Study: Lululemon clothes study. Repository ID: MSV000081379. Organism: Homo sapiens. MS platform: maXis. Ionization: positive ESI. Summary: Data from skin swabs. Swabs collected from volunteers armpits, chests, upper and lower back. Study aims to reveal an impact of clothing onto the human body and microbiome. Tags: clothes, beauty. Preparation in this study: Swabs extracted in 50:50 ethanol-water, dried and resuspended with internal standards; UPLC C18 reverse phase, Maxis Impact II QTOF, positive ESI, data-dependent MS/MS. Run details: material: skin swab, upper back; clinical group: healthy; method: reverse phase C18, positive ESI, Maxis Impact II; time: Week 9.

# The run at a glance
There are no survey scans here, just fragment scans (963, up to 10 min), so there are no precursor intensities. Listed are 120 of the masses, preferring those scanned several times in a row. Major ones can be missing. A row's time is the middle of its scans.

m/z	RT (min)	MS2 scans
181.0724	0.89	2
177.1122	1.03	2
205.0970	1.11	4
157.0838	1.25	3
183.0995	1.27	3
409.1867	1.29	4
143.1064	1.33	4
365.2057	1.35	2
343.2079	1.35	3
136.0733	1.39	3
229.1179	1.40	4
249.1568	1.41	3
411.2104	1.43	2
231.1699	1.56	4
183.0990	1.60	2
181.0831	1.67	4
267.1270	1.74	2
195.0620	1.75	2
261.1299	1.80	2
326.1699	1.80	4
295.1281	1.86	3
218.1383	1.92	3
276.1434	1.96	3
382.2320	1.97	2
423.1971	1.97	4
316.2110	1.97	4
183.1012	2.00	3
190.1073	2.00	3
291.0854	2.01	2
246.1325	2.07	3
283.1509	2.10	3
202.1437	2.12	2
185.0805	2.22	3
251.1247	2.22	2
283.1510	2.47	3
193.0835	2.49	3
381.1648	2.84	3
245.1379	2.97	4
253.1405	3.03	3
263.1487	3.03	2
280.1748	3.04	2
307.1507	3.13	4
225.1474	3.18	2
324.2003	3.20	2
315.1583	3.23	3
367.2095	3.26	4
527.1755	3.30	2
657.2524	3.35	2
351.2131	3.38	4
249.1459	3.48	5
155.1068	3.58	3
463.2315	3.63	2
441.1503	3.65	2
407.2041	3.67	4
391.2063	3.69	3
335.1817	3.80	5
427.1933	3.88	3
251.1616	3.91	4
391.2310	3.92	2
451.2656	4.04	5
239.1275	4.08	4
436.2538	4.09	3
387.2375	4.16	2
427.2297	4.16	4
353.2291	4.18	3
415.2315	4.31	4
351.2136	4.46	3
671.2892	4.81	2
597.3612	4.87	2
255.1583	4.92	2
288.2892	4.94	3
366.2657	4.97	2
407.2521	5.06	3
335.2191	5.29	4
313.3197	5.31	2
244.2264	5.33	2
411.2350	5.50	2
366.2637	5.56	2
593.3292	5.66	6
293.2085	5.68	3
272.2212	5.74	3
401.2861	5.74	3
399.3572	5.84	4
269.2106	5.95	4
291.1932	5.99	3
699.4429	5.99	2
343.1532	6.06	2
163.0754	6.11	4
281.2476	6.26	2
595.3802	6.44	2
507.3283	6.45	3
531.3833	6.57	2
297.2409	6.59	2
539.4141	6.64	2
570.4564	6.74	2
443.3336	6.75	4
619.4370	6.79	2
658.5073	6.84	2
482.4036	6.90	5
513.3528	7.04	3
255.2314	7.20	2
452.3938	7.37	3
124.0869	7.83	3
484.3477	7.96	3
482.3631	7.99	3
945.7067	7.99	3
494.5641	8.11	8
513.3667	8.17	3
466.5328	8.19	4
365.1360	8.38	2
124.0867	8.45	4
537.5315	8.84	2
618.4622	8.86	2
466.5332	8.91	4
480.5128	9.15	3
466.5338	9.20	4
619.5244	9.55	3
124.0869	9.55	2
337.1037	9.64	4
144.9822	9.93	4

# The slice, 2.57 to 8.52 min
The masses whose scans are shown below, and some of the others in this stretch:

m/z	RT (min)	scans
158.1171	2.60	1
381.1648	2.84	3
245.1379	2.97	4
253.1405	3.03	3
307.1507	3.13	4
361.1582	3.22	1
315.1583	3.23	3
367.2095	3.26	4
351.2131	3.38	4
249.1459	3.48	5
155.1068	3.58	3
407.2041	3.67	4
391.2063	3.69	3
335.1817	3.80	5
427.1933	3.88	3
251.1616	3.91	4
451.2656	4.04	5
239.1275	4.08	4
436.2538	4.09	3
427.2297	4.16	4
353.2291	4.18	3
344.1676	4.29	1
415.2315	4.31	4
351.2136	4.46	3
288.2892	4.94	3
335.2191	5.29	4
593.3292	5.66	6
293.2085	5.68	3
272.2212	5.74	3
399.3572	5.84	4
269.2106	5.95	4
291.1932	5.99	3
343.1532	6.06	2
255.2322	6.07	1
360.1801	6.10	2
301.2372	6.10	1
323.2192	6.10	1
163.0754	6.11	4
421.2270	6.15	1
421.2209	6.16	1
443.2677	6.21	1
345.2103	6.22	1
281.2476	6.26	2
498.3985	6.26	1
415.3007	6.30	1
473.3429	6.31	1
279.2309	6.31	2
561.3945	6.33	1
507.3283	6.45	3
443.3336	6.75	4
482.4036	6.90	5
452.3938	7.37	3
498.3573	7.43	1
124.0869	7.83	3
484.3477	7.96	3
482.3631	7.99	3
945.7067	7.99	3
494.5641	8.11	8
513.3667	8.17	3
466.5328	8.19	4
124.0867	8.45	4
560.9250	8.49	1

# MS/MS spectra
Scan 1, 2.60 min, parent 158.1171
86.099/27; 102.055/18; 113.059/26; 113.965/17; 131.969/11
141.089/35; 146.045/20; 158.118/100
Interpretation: Ion formula probably C8H16NO2+.
Fragment ions:
- m/z 158.118 C8H16NO2+ precursor
- m/z 141.089 C8H13O2+
- m/z 113.059 C6H9O2+
- m/z 102.055 C4H8NO2+

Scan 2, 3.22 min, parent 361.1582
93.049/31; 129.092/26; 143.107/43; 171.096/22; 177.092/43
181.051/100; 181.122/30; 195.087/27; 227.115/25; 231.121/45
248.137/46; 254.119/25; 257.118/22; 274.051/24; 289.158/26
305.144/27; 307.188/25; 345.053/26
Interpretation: Formula candidates: C19H25N2O3S+ 0.40.

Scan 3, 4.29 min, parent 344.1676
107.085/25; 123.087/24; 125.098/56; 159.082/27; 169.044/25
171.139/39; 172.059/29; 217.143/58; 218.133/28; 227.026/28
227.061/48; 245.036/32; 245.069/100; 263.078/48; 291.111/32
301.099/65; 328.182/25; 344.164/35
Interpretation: Unassigned.

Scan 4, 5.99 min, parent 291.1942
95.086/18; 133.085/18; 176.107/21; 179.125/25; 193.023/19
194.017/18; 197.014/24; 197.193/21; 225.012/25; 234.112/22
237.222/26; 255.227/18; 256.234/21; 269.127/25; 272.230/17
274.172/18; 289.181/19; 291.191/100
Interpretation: Composition C16H28NaO3+; not identified further. This ion alone may not settle the call. Some main peaks are unassigned, so the spectrum may be mixed.

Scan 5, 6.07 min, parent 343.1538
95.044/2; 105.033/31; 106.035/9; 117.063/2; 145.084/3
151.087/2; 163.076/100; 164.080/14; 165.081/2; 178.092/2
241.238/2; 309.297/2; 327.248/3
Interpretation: [M+H]+ of C20H22O5; probably Di(propylene glycol) dibenzoate, CC(COCC(C)OC(=O)c1ccccc1)OC(=O)c1ccccc1 or a near isomer. This scan alone may not settle the call.
Possible structures for C20H22O5 [M+H]+ (probability):
- Di(propylene glycol) dibenzoate, CC(COCC(C)OC(=O)c1ccccc1)OC(=O)c1ccccc1 (41%)
- 2-(2-benzoyloxypropoxy)propyl benzoate, CC(COC(=O)c1ccccc1)OCC(C)OC(=O)c1ccccc1 (7%)
- 3-(3-benzoyloxypropoxy)propyl benzoate, O=C(OCCCOCCCOC(=O)c1ccccc1)c1ccccc1 (7%)
- something else (45%)
Fragment ions:
- m/z 163.076 C10H11O2+
- m/z 105.033 C7H5O+

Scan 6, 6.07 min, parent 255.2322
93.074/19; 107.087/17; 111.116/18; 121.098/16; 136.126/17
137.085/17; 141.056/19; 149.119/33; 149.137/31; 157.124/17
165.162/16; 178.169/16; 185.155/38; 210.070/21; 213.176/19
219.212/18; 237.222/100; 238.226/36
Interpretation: Composition C16H31O2+; not identified further.

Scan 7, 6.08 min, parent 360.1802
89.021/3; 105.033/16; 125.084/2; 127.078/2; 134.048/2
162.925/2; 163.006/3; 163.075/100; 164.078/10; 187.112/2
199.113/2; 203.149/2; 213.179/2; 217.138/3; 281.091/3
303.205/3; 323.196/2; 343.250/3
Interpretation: Elutes with scan 5, and the two masses fit one molecule, C20H22O5, as [M+H]+ there and [M+NH4]+ here. Tentatively Di(propylene glycol) dibenzoate, CC(COCC(C)OC(=O)c1ccccc1)OC(=O)c1ccccc1 or a related isomer (C20H22O5, [M+NH4]+). This scan alone may not settle the call.
Possible structures for C20H22O5 [M+NH4]+ (probability):
- Di(propylene glycol) dibenzoate, CC(COCC(C)OC(=O)c1ccccc1)OC(=O)c1ccccc1 (26%)
- 2-(2-benzoyloxypropoxy)propyl benzoate, CC(COC(=O)c1ccccc1)OCC(C)OC(=O)c1ccccc1 (9%)
- 2-(1-benzoyloxypropan-2-yloxy)propyl benzoate, CC(COC(=O)c1ccccc1)OC(C)COC(=O)c1ccccc1 (8%)
- 3-(3-benzoyloxypropoxy)propyl benzoate, O=C(OCCCOCCCOC(=O)c1ccccc1)c1ccccc1 (6%)
- something else (51%)
Fragment ions:
- m/z 163.075 C10H11O2+
- m/z 105.033 C7H5O+

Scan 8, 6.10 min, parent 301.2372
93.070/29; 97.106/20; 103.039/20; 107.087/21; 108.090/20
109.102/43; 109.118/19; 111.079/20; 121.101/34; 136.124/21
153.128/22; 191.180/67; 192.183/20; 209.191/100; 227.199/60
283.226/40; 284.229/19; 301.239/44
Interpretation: Likely formula C17H32O4 ([M+H]+, ion C17H33O4+).
Fragment ions:
- m/z 301.239 C17H33O4+ precursor
- m/z 283.226 C17H31O3+
- m/z 227.199 C14H27O2+
- m/z 209.191 C14H25O+
- m/z 191.180 C14H23+
- m/z 153.128 C10H17O+
- m/z 121.101 C9H13+
- m/z 111.079 C7H11O+
- m/z 109.102 C8H13+
- m/z 107.087 C8H11+
- m/z 103.039 C4H7O3+
- m/z 93.070 C7H9+

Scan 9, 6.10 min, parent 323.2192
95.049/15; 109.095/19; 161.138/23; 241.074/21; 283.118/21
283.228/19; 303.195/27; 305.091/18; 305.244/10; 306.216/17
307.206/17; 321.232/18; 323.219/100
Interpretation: Elutes with scan 8, and the two masses fit one molecule, C17H32O4, as [M+H]+ there and [M+Na]+ here. So this ion is probably C17H32NaO4+.

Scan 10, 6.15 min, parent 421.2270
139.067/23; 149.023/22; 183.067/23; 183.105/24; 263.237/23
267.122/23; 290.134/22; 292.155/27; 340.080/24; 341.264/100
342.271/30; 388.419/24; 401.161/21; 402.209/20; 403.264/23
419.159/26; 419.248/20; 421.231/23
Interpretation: Ion formula probably C18H39NaO7P+. This scan alone may not settle the call.

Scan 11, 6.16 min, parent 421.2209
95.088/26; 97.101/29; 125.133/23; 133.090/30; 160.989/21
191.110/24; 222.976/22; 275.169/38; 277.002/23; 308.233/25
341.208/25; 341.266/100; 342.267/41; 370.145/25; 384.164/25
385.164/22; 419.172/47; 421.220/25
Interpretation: Composition C18H38NaO7S+; not identified further. This scan alone may not settle the call. Some main peaks are unassigned, so the spectrum may be mixed.

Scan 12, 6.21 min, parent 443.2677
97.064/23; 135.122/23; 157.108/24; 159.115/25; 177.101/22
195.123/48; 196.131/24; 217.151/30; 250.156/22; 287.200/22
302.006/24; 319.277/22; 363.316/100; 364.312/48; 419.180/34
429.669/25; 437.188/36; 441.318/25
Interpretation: Ion formula probably C20H43O8S+. This scan alone may not settle the call. Some main peaks are unassigned, so the spectrum may be mixed.

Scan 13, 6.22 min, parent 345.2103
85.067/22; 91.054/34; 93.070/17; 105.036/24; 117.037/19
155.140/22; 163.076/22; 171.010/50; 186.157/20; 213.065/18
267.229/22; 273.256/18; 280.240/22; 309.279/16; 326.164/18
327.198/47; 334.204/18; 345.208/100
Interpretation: Formula candidates: C18H33O4S+ 0.08. Neutral losses: H2O to 327.198.

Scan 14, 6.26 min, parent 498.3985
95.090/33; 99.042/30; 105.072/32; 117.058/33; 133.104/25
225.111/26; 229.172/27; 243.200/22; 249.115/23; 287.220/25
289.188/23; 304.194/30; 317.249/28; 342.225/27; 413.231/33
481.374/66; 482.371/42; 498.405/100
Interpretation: Neutral losses: NH3 to 481.374.

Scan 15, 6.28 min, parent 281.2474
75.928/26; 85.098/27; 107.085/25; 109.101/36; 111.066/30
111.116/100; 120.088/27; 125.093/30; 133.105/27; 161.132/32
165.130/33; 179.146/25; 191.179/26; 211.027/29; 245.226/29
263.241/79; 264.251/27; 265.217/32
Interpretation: Ion formula probably C18H33O2+.

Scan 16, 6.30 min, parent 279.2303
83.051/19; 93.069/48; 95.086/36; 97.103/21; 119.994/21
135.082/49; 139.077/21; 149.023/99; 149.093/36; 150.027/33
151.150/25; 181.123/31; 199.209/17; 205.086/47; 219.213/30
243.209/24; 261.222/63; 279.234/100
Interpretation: Ion formula probably C18H31O2+. Some main peaks are unassigned, so the spectrum may be mixed.

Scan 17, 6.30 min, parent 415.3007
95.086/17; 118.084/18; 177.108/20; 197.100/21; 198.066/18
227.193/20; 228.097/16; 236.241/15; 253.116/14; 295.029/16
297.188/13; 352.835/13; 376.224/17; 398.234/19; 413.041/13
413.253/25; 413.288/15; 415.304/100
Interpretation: Low-mass fragments fit 95.086 C7H11+.

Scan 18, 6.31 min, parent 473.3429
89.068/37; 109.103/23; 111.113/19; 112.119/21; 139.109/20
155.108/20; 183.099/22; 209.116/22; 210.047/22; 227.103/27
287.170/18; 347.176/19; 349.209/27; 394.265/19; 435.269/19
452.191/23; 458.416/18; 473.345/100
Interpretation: Ion formula probably C24H50NaO7+. This ion alone may not settle the call.

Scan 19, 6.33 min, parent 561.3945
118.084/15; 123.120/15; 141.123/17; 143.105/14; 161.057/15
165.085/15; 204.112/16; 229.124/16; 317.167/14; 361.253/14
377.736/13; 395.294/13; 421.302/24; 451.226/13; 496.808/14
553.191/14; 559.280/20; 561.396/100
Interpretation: Composition C28H58NaO9+; not identified further. This ion alone may not settle the call.

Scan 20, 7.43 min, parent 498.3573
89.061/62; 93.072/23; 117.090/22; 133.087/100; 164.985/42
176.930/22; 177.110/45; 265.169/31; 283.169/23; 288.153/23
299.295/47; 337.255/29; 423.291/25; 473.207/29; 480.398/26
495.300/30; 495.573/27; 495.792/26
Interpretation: Tentatively CCCCCCCCC=CCCCCCCCCOCCOCCOCCOP(=O)(O)O or a related isomer (C24H49O7P, [M+NH4]+).

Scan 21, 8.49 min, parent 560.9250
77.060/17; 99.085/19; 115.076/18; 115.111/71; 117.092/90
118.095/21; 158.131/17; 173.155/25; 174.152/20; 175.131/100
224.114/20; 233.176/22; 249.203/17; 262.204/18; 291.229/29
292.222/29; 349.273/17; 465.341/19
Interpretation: Low-mass fragments fit 77.060 C3H9O2+.

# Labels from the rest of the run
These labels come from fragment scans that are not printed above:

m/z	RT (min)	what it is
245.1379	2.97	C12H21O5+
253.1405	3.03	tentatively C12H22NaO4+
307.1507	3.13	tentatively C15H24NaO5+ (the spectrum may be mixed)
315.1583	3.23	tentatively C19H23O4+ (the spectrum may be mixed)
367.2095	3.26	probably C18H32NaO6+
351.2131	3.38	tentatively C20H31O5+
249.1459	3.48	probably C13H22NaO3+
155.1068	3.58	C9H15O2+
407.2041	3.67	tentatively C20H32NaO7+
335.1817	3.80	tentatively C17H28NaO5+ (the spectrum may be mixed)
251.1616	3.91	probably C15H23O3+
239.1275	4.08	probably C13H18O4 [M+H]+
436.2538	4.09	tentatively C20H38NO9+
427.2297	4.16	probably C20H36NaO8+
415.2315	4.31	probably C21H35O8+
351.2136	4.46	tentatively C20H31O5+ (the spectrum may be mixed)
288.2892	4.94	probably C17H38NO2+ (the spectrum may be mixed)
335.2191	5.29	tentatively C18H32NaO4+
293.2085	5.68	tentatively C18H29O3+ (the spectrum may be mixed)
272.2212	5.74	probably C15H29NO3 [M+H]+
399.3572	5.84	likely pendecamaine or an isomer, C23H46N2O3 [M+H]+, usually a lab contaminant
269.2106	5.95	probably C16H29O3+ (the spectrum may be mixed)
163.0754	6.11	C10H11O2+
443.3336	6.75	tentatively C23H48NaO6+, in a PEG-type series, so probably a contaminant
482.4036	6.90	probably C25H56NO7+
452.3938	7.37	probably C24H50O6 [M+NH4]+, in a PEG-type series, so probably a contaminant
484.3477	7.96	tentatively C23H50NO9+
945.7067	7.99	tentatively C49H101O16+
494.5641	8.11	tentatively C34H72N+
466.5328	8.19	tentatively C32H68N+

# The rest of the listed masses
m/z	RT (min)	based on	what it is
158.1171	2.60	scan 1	tentatively C8H16NO2+
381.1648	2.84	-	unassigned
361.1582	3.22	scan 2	unassigned
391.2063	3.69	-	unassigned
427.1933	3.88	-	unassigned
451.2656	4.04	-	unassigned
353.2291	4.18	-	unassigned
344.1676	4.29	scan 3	unassigned
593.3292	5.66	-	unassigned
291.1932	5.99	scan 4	probably C16H28NaO3+ (the spectrum may be mixed)
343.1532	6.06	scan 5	likely Di(propylene glycol) dibenzoate or an isomer, C20H22O5 [M+H]+, usually a lab contaminant
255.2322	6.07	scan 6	probably C16H31O2+
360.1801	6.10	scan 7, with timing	probably [M+NH4]+ of the molecule that gives 343.1532 (likely Di(propylene glycol) dibenzoate or an isomer), usually a lab contaminant
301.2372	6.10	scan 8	probably C17H32O4 [M+H]+
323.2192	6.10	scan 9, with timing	probably [M+Na]+ of the molecule that gives 301.2372 (C17H32O4)
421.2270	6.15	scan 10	tentatively C18H39NaO7P+
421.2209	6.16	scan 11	probably C18H38NaO7S+ (the spectrum may be mixed)
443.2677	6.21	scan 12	tentatively C20H43O8S+ (the spectrum may be mixed)
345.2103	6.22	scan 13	unassigned
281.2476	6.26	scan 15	tentatively C18H33O2+
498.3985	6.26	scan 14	unassigned
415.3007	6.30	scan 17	unassigned
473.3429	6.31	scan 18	tentatively C24H50NaO7+
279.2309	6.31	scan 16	tentatively C18H31O2+ (the spectrum may be mixed)
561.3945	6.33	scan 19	probably C28H58NaO9+
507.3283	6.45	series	probably an ethoxylated polymer, one of a series with steps of C2H4O
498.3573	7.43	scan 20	tentatively CCCCCCCCC=CCCCCCCCCOCCOCCOCCOP(=O)(O)O or an isomer, C24H49O7P [M+NH4]+, usually a lab contaminant
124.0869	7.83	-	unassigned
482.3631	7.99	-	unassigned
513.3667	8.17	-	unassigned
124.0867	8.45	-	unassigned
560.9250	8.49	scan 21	unassigned

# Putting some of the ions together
- At 6.06 min, 2 masses probably come from one molecule, likely Di(propylene glycol) dibenzoate or an isomer (C20H22O5), usually a lab contaminant: 343.1532 [M+H]+ and 360.1801 [M+NH4]+.
- At 6.10 min, 2 masses probably come from one molecule, C17H32O4: 301.2372 [M+H]+ and 323.2192 [M+Na]+.